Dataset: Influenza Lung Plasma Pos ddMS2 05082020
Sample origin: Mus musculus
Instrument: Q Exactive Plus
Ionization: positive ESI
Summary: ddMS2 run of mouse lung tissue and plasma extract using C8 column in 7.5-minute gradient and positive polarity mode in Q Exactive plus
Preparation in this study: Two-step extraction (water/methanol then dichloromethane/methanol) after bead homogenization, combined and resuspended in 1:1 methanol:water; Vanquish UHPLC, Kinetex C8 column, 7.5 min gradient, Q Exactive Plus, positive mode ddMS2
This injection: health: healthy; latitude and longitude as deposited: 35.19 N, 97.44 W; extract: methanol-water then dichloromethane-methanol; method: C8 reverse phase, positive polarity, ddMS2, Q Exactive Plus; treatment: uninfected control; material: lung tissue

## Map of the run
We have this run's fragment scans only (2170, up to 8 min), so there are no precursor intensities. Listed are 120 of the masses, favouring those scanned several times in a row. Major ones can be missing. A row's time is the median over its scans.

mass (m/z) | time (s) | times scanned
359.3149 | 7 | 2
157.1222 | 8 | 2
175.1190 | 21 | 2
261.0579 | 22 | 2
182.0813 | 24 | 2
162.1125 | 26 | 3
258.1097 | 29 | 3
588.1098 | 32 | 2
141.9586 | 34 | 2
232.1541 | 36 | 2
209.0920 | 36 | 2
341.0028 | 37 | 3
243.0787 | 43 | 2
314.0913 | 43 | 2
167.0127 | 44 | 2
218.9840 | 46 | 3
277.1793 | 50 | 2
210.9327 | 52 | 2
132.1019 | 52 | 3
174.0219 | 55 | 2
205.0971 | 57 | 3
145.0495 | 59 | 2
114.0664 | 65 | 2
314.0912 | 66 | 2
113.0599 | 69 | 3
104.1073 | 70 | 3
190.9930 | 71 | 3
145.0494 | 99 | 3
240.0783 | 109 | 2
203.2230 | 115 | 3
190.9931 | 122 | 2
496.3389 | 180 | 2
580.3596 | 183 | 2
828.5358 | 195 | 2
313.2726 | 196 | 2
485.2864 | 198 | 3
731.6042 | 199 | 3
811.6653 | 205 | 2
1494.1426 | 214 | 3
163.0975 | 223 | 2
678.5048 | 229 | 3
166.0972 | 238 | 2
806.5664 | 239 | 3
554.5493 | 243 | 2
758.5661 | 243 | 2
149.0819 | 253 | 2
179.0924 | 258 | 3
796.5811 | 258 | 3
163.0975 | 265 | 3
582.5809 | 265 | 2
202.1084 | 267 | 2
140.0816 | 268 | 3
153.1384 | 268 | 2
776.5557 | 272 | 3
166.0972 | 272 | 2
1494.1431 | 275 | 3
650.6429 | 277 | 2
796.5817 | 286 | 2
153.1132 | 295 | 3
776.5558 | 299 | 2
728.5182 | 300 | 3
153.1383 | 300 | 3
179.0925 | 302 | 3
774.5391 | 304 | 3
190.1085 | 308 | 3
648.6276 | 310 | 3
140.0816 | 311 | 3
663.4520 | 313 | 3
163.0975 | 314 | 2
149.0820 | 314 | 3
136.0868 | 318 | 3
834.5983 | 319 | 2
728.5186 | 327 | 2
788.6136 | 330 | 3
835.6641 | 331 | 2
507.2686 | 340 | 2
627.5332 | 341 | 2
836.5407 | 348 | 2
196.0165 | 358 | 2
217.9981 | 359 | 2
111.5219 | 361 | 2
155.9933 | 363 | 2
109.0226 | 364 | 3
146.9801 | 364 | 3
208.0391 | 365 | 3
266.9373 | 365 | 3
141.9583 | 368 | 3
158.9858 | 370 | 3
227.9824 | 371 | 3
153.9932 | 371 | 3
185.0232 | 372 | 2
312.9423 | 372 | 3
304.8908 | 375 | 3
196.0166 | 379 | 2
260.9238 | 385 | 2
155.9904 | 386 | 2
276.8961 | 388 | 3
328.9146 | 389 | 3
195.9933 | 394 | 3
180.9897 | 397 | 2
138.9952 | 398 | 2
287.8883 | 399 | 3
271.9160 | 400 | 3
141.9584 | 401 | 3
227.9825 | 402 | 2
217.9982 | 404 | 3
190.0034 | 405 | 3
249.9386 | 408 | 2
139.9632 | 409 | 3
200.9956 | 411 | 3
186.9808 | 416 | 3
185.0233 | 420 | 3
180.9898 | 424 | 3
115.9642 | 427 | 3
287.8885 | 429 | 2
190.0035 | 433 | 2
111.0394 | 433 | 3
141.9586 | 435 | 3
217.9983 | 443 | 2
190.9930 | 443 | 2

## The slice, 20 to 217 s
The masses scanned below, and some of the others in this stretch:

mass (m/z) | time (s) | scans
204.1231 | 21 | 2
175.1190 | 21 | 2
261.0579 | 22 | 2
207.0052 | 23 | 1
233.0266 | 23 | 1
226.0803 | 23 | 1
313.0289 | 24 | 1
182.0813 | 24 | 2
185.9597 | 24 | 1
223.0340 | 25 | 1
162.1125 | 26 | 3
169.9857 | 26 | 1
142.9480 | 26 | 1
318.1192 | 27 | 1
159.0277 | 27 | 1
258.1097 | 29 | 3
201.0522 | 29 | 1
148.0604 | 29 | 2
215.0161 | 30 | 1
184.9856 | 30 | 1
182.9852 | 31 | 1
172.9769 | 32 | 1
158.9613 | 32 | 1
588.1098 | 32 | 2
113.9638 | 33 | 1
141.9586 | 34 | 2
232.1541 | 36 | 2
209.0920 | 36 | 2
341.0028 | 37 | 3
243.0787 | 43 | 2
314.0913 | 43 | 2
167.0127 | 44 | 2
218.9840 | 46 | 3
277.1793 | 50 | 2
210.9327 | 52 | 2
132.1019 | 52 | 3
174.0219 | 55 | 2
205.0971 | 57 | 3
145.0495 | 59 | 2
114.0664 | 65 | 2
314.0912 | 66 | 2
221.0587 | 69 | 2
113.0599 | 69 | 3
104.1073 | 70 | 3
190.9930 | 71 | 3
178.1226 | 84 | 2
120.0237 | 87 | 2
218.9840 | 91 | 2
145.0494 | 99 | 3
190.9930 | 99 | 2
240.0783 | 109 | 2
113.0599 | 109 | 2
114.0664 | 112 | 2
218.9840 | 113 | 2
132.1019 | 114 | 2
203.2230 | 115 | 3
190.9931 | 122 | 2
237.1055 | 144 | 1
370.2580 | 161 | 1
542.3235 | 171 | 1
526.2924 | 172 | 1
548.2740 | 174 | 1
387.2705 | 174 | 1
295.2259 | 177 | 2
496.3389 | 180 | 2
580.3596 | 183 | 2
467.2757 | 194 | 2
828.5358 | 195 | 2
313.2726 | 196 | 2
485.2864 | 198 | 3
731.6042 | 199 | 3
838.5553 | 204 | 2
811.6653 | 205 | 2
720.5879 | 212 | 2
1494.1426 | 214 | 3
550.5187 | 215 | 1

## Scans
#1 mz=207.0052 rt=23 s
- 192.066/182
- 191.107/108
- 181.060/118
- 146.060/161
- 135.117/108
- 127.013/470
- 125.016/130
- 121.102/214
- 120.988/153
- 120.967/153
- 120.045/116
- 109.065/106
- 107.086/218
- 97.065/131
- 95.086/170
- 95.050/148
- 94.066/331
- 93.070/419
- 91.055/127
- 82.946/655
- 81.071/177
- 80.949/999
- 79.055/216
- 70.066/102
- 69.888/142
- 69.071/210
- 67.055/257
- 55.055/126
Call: Small ions: 95.050 C6H7O+, 67.055 C5H7+, 55.055 C4H7+. No confident formula. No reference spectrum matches.

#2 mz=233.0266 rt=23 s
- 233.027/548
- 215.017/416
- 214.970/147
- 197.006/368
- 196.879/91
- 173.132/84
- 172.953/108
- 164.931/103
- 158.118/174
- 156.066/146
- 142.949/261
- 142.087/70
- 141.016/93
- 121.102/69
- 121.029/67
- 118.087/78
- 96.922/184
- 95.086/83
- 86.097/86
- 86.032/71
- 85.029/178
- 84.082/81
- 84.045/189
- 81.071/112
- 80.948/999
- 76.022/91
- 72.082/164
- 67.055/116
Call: C6H10NaO8+; most likely C6H10O8 as [M+Na]+. No structure assigned.

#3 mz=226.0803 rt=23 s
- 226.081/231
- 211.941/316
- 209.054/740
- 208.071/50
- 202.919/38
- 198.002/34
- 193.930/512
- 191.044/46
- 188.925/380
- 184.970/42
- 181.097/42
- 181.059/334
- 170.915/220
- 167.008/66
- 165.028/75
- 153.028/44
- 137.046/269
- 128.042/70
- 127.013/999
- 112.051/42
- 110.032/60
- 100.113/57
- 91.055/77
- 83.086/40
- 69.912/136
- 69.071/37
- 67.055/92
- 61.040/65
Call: Precursor loses NH3 to 209.054, CH3NO to 181.059. No confident formula. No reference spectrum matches.

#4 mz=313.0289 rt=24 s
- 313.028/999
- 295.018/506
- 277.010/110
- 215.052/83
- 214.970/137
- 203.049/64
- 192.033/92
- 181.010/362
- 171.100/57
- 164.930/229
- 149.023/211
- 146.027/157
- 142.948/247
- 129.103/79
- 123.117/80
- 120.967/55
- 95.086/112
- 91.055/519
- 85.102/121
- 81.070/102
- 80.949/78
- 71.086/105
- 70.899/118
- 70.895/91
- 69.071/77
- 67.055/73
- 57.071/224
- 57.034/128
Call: Precursor loses 2 H2O to 277.010. Small ions: 95.086 C7H11+, 91.055 C7H7+, 85.102 C6H13+, 81.070 C6H9+, 71.086 C5H11+, 69.071 C5H9+, 67.055 C5H7+, 57.071 C4H9+, 57.034 C3H5O+. No confident formula. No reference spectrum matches.

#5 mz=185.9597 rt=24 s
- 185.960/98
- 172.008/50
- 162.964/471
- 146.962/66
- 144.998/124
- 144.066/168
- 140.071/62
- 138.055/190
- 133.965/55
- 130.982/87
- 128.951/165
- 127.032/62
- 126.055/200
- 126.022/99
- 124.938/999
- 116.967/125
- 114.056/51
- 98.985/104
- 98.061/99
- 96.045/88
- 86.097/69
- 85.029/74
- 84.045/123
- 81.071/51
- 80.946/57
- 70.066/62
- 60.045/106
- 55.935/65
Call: No confident formula. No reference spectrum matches.

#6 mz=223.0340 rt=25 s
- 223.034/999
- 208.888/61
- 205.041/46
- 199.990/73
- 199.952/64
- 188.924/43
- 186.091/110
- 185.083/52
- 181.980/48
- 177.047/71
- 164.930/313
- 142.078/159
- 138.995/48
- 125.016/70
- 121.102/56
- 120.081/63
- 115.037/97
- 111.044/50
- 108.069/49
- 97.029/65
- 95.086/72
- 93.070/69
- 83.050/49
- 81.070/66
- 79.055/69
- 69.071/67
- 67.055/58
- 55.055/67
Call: Small ions: 97.029 C5H5O2+. No confident formula. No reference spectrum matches.

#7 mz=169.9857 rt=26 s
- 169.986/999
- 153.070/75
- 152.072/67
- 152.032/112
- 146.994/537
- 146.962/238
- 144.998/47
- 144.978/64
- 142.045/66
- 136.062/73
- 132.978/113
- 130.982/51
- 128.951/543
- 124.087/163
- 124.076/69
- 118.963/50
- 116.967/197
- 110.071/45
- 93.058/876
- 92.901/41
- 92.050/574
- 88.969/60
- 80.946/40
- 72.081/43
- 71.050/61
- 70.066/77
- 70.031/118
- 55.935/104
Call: No confident formula. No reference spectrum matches.

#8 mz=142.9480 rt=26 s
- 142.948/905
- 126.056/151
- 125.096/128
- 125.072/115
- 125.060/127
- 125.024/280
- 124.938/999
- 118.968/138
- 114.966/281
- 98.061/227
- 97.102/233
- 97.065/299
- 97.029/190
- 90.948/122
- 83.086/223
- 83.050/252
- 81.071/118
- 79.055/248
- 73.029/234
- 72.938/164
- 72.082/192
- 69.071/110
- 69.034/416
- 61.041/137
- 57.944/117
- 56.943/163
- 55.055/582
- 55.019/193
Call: Precursor loses H2O to 124.938. No confident formula. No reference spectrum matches.

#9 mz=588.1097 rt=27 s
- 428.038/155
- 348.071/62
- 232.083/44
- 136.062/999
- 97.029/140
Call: Likely CCOC1OC(COP(=O)(O)OP(=O)(O)OCC2OC(n3cnc4c(N)ncnc43)C(O)C2O)C(O)C1O or a close isomer (C17H27N5O14P2, [M+H]+). Estimated probability 0.70.
Peaks: 97.029: C5H5O2+ | 136.062: C5H6N5+

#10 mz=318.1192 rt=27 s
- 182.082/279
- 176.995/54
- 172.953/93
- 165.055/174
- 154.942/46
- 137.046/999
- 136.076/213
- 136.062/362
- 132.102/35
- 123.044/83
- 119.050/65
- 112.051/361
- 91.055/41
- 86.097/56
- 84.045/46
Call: Small ions: 136.062 C5H6N5+, 112.051 C4H6N3O+, 86.097 C5H12N+. Formula candidates: C14H16N5O4+ 0.38. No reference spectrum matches.

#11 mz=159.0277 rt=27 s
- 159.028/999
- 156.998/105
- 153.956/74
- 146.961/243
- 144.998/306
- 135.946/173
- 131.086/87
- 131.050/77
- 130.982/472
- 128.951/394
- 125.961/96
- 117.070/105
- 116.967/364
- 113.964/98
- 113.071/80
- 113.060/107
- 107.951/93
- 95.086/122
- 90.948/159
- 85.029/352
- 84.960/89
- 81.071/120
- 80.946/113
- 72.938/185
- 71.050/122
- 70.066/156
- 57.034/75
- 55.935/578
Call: Likely inorganic or metal-containing ion. A better scan would help confirm this. Estimated probability 0.78.

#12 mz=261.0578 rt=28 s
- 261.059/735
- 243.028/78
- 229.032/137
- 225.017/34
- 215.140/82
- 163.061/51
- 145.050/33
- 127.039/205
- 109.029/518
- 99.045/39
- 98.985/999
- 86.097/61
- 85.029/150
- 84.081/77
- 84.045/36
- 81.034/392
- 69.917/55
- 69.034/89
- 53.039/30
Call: C8H14NaO8+; most likely C8H14O8 as [M+Na]+. No structure assigned. A better scan would help confirm this. Estimated probability 0.75.
Peaks: 69.034: C4H5O+ | 81.034: C5H5O+ | 85.029: C4H5O2+ | 109.029: C6H5O2+ | 127.039: C6H7O3+ | 163.061: C6H11O5+ (loss of C2H3NaO3) | 229.032: C7H10NaO7+ (loss of CH4O) | 261.059: precursor
Chance of each structure for C8H14O8 [M+Na]+: mucic acid dimethyl ester, COC(=O)C(O)C(O)C(O)C(O)C(=O)OC, p=15% | not listed, p=85%

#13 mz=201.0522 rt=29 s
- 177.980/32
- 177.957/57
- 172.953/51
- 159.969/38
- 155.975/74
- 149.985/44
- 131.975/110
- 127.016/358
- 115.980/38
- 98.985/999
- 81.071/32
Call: Ion formula probably C5H14O6P+. Estimated probability 0.65.
Peaks: 98.985: H4O4P+ | 127.016: C2H8O4P+ (loss of C3H6O2)

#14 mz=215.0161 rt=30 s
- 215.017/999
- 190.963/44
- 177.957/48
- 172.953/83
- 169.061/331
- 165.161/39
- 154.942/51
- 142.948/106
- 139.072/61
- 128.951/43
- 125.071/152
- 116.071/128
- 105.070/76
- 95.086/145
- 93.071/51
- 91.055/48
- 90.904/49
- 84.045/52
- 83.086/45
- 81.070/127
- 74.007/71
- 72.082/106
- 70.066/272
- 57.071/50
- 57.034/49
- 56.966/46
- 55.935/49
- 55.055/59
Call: Small ions: 57.034 C3H5O+. No confident formula. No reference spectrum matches.

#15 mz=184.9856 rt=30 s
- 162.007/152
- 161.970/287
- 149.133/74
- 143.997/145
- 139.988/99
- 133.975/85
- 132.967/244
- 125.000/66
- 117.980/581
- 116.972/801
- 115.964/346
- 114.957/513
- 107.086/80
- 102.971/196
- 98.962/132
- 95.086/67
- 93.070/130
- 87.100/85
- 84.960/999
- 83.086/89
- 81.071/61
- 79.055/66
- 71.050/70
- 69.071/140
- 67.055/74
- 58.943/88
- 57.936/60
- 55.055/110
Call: Likely inorganic or metal-containing ion. Estimated probability 0.80.

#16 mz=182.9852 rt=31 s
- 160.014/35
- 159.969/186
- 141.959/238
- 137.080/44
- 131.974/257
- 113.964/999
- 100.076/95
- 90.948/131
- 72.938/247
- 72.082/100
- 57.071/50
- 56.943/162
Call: Likely inorganic or metal-containing ion. Estimated probability 0.80.

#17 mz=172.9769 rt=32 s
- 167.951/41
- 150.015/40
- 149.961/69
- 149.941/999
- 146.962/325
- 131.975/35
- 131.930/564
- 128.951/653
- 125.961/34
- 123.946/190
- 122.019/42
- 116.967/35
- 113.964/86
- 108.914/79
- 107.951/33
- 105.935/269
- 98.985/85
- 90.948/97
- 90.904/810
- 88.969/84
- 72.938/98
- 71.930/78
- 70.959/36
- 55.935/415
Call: Likely inorganic or metal-containing ion. Estimated probability 0.80.

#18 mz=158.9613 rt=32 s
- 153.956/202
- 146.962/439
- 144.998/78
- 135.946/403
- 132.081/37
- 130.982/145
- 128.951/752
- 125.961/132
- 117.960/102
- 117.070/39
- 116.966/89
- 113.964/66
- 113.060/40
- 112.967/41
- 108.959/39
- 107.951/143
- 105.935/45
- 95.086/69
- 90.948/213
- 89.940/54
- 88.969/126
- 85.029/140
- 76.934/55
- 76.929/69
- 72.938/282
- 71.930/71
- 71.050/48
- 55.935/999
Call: Likely salt cluster ion. Estimated probability 0.80.

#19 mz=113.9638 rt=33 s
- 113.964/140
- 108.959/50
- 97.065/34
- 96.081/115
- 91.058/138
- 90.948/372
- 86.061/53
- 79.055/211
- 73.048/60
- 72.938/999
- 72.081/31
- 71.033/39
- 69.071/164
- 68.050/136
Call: Probably not a sample metabolite as such: iron adduct ion, FeC2H4NO+. Estimated probability 0.97.

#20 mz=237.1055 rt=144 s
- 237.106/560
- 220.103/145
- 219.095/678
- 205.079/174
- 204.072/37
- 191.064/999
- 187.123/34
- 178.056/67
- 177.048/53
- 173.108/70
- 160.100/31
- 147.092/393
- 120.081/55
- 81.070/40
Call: C12H17N2OS+ fits the precursor's mass; [M+H]+ of C12H16N2OS. Structure not assigned.
Peaks: 81.070: C6H9+ | 120.081: C8H10N+ | 147.092: C9H11N2+ (loss of C3H6OS) | 173.108: C11H13N2+ (loss of CH4OS) | 177.048: C9H9N2S+ (loss of C3H8O) | 191.064: C10H11N2S+ (loss of C2H6O) | 205.079: C11H13N2S+ (loss of CH4O) | 219.095: C12H15N2S+ (loss of H2O) | 220.103: C12H16N2S+• | 237.106: precursor

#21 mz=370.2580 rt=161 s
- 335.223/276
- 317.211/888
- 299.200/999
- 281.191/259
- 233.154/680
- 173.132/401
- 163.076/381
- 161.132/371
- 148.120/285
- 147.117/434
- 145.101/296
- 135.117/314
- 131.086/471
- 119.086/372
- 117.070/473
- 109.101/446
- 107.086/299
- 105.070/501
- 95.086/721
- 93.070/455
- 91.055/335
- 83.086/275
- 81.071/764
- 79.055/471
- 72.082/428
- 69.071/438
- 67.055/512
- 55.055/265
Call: Composition C20H36NO5+; not identified further. Estimated probability 1.00. Likely class: Fatty Acyls.
Peaks: 55.055: C4H7+ | 67.055: C5H7+ | 69.071: C5H9+ | 79.055: C6H7+ | 81.071: C6H9+ | 83.086: C6H11+ | 91.055: C7H7+ | 93.070: C7H9+ | 95.086: C7H11+ | 105.070: C8H9+ | 107.086: C8H11+ | 109.101: C8H13+ | 117.070: C9H9+ | 119.086: C9H11+ | 131.086: C10H11+ | 135.117: C10H15+ | 145.101: C11H13+ | 147.117: C11H15+ | 161.132: C12H17+ | 163.076: C10H11O2+ | 173.132: C13H17+ | 281.191: C20H25O+ | 299.200: C20H27O2+ | 317.211: C20H29O3+ (loss of 2 H2O + NH3) | 335.223: C20H31O4+ (loss of H2O + NH3)

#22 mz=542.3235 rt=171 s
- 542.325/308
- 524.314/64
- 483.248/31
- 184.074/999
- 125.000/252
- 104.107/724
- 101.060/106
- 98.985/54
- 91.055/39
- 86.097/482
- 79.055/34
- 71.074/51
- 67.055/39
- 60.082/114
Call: Composition C28H49NO7P+; not identified further. Estimated probability 1.00. Likely class: Glycerophospholipids.
Peaks: 60.082: C3H10N+ | 86.097: C5H12N+ | 98.985: H4O4P+ | 101.060: C5H9O2+ | 104.107: C5H14NO+ | 125.000: C2H6O4P+ | 184.074: C5H15NO4P+ | 524.314: C28H47NO6P+ (loss of H2O) | 542.325: precursor

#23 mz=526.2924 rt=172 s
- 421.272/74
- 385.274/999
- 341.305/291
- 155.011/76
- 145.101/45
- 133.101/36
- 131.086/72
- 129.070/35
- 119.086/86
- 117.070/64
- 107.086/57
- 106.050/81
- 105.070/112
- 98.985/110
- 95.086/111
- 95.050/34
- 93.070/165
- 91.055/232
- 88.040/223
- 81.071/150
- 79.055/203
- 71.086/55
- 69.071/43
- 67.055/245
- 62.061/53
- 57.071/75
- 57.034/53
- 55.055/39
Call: LPE 22:6, C27H44NO7P, [M+H]+; lysophosphatidylethanolamine by its class-specific fragments. Double-bond position and branching are not determined.
Peaks: 57.034: C3H5O+ | 57.071: C4H9+ | 62.061: C2H8NO+ | 67.055: C5H7+ | 69.071: C5H9+ | 71.086: C5H11+ | 79.055: C6H7+ | 81.071: C6H9+ | 88.040: C3H6NO2+ | 91.055: C7H7+ | 93.070: C7H9+ | 95.086: C7H11+ | 98.985: H4O4P+ | 105.070: C8H9+ | 106.050: C3H8NO3+ | 107.086: C8H11+ | 117.070: C9H9+ | 119.086: C9H11+ | 131.086: C10H11+ | 145.101: C11H13+ | 155.011: C3H8O5P+ | 341.305: C21H41O3+ | 421.272: C21H42O6P+

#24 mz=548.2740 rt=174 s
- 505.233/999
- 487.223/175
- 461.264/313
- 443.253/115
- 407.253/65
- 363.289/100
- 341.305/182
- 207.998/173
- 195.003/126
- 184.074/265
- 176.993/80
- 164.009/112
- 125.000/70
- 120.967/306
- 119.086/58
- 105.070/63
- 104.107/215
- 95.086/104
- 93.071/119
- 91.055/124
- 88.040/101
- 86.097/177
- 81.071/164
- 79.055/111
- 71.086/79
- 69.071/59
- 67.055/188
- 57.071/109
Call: Appears at about the same time as scan 23, and the two masses fit one molecule, C27H44NO7P, as [M+H]+ there and [M+Na]+ here. That would make the ion C27H44NNaO7P+.
Peaks: 57.071: C4H9+ | 67.055: C5H7+ | 69.071: C5H9+ | 71.086: C5H11+ | 79.055: C6H7+ | 81.071: C6H9+ | 86.097: C5H12N+ | 88.040: C3H6NO2+ | 91.055: C7H7+ | 93.071: C7H9+ | 95.086: C7H11+ | 104.107: C5H14NO+ | 105.070: C8H9+ | 119.086: C9H11+ | 164.009: C2H8NNaO4P+ | 176.993: C3H7NaO5P+ | 195.003: C3H9NaO6P+ | 207.998: C3H8NNaO6P+ | 341.305: C21H41O3+ | 363.289: C21H40NaO3+ | 443.253: C21H41NaO6P+ | 487.223: C25H37NaO6P+ (loss of C2H7NO) | 505.233: C25H39NaO7P+ (loss of C2H5N)

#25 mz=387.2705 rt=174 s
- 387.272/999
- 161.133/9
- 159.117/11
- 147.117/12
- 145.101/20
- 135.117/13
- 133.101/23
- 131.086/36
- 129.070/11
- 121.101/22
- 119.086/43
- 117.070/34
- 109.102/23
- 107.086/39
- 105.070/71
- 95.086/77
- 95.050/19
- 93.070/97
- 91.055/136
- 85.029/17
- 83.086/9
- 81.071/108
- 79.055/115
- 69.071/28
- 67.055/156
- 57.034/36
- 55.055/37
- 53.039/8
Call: C19H40NaO6+; most likely C19H40O6 as [M+Na]+. No structure assigned. Estimated probability 0.91. Likely class: Organooxygen compounds. This ion alone may not settle the call.
Peaks: 53.039: C4H5+ | 55.055: C4H7+ | 57.034: C3H5O+ | 67.055: C5H7+ | 69.071: C5H9+ | 79.055: C6H7+ | 81.071: C6H9+ | 83.086: C6H11+ | 85.029: C4H5O2+ | 91.055: C7H7+ | 93.070: C7H9+ | 95.050: C6H7O+ | 95.086: C7H11+ | 105.070: C8H9+ | 107.086: C8H11+ | 109.102: C8H13+ | 117.070: C9H9+ | 119.086: C9H11+ | 121.101: C9H13+ | 129.070: C10H9+ | 131.086: C10H11+ | 133.101: C10H13+ | 135.117: C10H15+ | 145.101: C11H13+ | 147.117: C11H15+ | 159.117: C12H15+ | 161.133: C12H17+ | 387.272: precursor

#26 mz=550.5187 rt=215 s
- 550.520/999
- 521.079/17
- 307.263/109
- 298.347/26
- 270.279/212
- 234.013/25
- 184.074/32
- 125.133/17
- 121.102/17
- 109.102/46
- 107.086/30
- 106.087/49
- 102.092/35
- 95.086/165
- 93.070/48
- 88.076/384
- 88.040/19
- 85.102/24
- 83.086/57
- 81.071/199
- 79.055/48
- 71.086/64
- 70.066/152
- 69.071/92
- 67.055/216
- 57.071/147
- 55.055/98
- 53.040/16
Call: Precursor ion composition C35H68NO3+; no structure assigned.
Peaks: 53.040: C4H5+ | 55.055: C4H7+ | 57.071: C4H9+ | 67.055: C5H7+ | 69.071: C5H9+ | 70.066: C4H8N+ | 71.086: C5H11+ | 79.055: C6H7+ | 81.071: C6H9+ | 83.086: C6H11+ | 85.102: C6H13+ | 88.040: C3H6NO2+ | 88.076: C4H10NO+ | 93.070: C7H9+ | 95.086: C7H11+ | 102.092: C5H12NO+ | 106.087: C4H12NO2+ | 107.086: C8H11+ | 109.102: C8H13+ | 121.102: C9H13+ | 125.133: C9H17+ | 270.279: C17H36NO+ | 298.347: C20H44N+ | 307.263: C20H35O2+ | 550.520: precursor

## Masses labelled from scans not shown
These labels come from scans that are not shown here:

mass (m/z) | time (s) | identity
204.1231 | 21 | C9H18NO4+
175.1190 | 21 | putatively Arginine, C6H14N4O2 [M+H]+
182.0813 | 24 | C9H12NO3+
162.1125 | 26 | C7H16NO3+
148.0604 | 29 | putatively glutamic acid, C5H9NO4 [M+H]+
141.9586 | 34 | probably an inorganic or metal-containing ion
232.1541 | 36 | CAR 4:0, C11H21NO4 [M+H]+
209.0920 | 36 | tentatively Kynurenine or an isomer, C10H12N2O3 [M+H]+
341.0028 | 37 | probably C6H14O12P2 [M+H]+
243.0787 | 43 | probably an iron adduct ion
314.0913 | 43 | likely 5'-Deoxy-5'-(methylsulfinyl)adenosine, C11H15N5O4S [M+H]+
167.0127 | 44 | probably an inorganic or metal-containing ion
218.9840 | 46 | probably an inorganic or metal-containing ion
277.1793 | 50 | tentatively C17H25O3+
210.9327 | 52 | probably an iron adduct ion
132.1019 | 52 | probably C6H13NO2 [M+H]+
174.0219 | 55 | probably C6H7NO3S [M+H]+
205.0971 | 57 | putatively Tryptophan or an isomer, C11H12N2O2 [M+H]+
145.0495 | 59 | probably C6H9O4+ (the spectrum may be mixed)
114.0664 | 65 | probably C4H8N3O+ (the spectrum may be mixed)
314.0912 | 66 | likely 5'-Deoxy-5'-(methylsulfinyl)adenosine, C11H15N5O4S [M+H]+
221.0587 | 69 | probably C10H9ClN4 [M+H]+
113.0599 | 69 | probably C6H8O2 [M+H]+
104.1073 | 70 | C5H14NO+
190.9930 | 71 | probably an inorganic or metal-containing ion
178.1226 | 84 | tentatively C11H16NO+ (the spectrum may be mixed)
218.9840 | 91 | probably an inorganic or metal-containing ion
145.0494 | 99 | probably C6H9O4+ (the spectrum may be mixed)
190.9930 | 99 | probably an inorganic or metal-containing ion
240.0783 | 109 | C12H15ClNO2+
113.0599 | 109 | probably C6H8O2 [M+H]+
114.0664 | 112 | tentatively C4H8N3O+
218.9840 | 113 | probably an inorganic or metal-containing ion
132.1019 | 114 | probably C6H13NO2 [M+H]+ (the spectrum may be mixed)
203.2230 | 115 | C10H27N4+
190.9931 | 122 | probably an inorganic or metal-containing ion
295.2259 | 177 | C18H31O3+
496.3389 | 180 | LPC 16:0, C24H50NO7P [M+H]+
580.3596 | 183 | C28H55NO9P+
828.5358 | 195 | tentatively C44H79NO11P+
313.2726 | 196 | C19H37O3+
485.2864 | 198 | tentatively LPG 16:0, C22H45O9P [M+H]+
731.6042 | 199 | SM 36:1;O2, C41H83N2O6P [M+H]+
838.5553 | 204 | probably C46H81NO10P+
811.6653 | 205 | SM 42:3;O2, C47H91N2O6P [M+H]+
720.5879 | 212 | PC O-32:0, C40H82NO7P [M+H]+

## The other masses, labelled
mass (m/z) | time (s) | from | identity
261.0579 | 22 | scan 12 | probably C8H14O8 [M+Na]+
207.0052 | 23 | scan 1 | unassigned
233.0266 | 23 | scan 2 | probably C6H10O8 [M+Na]+
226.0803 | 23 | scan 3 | unassigned
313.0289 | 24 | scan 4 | unassigned
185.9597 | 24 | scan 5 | unassigned
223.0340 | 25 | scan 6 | unassigned
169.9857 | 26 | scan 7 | unassigned
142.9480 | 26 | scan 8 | unassigned
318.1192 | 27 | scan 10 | unassigned
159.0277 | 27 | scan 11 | probably an inorganic or metal-containing ion
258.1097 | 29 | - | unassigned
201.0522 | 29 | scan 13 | tentatively C5H14O6P+
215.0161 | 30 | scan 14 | unassigned
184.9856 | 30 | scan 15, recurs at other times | probably an inorganic or metal-containing ion (perhaps background, or a peak's tail)
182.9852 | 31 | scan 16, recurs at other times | probably an inorganic or metal-containing ion (perhaps background, or a peak's tail)
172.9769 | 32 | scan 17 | probably an inorganic or metal-containing ion
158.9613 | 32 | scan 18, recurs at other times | probably a salt cluster ion (perhaps background, or a peak's tail)
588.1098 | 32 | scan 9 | likely CCOC1OC(COP(=O)(O)OP(=O)(O)OCC2OC(n3cnc4c(N)ncnc43)C(O)C2O)C(O)C1O or an isomer, C17H27N5O14P2 [M+H]+
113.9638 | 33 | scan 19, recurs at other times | probably an iron adduct ion (perhaps background, or a peak's tail)
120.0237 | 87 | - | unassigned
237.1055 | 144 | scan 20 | probably C12H16N2OS [M+H]+
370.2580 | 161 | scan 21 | C20H36NO5+
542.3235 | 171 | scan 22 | C28H49NO7P+
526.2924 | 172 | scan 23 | LPE 22:6, C27H44NO7P [M+H]+
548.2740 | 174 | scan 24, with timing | probably [M+Na]+ of the molecule that gives 526.2924 (LPE 22:6)
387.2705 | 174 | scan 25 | probably C19H40O6 [M+Na]+
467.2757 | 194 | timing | probably [M+H-H2O]+ of the molecule that gives 485.2864 (tentatively LPG 16:0)
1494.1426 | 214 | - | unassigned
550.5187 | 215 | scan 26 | C35H68NO3+

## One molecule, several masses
- At 172 s, 2 masses probably come from one molecule, LPE 22:6 (C27H44NO7P): 526.2924 [M+H]+ and 548.2740 [M+Na]+.
- At 198 s, 2 masses probably come from one molecule, tentatively LPG 16:0 (C22H45O9P): 485.2864 [M+H]+ and 467.2757 [M+H-H2O]+.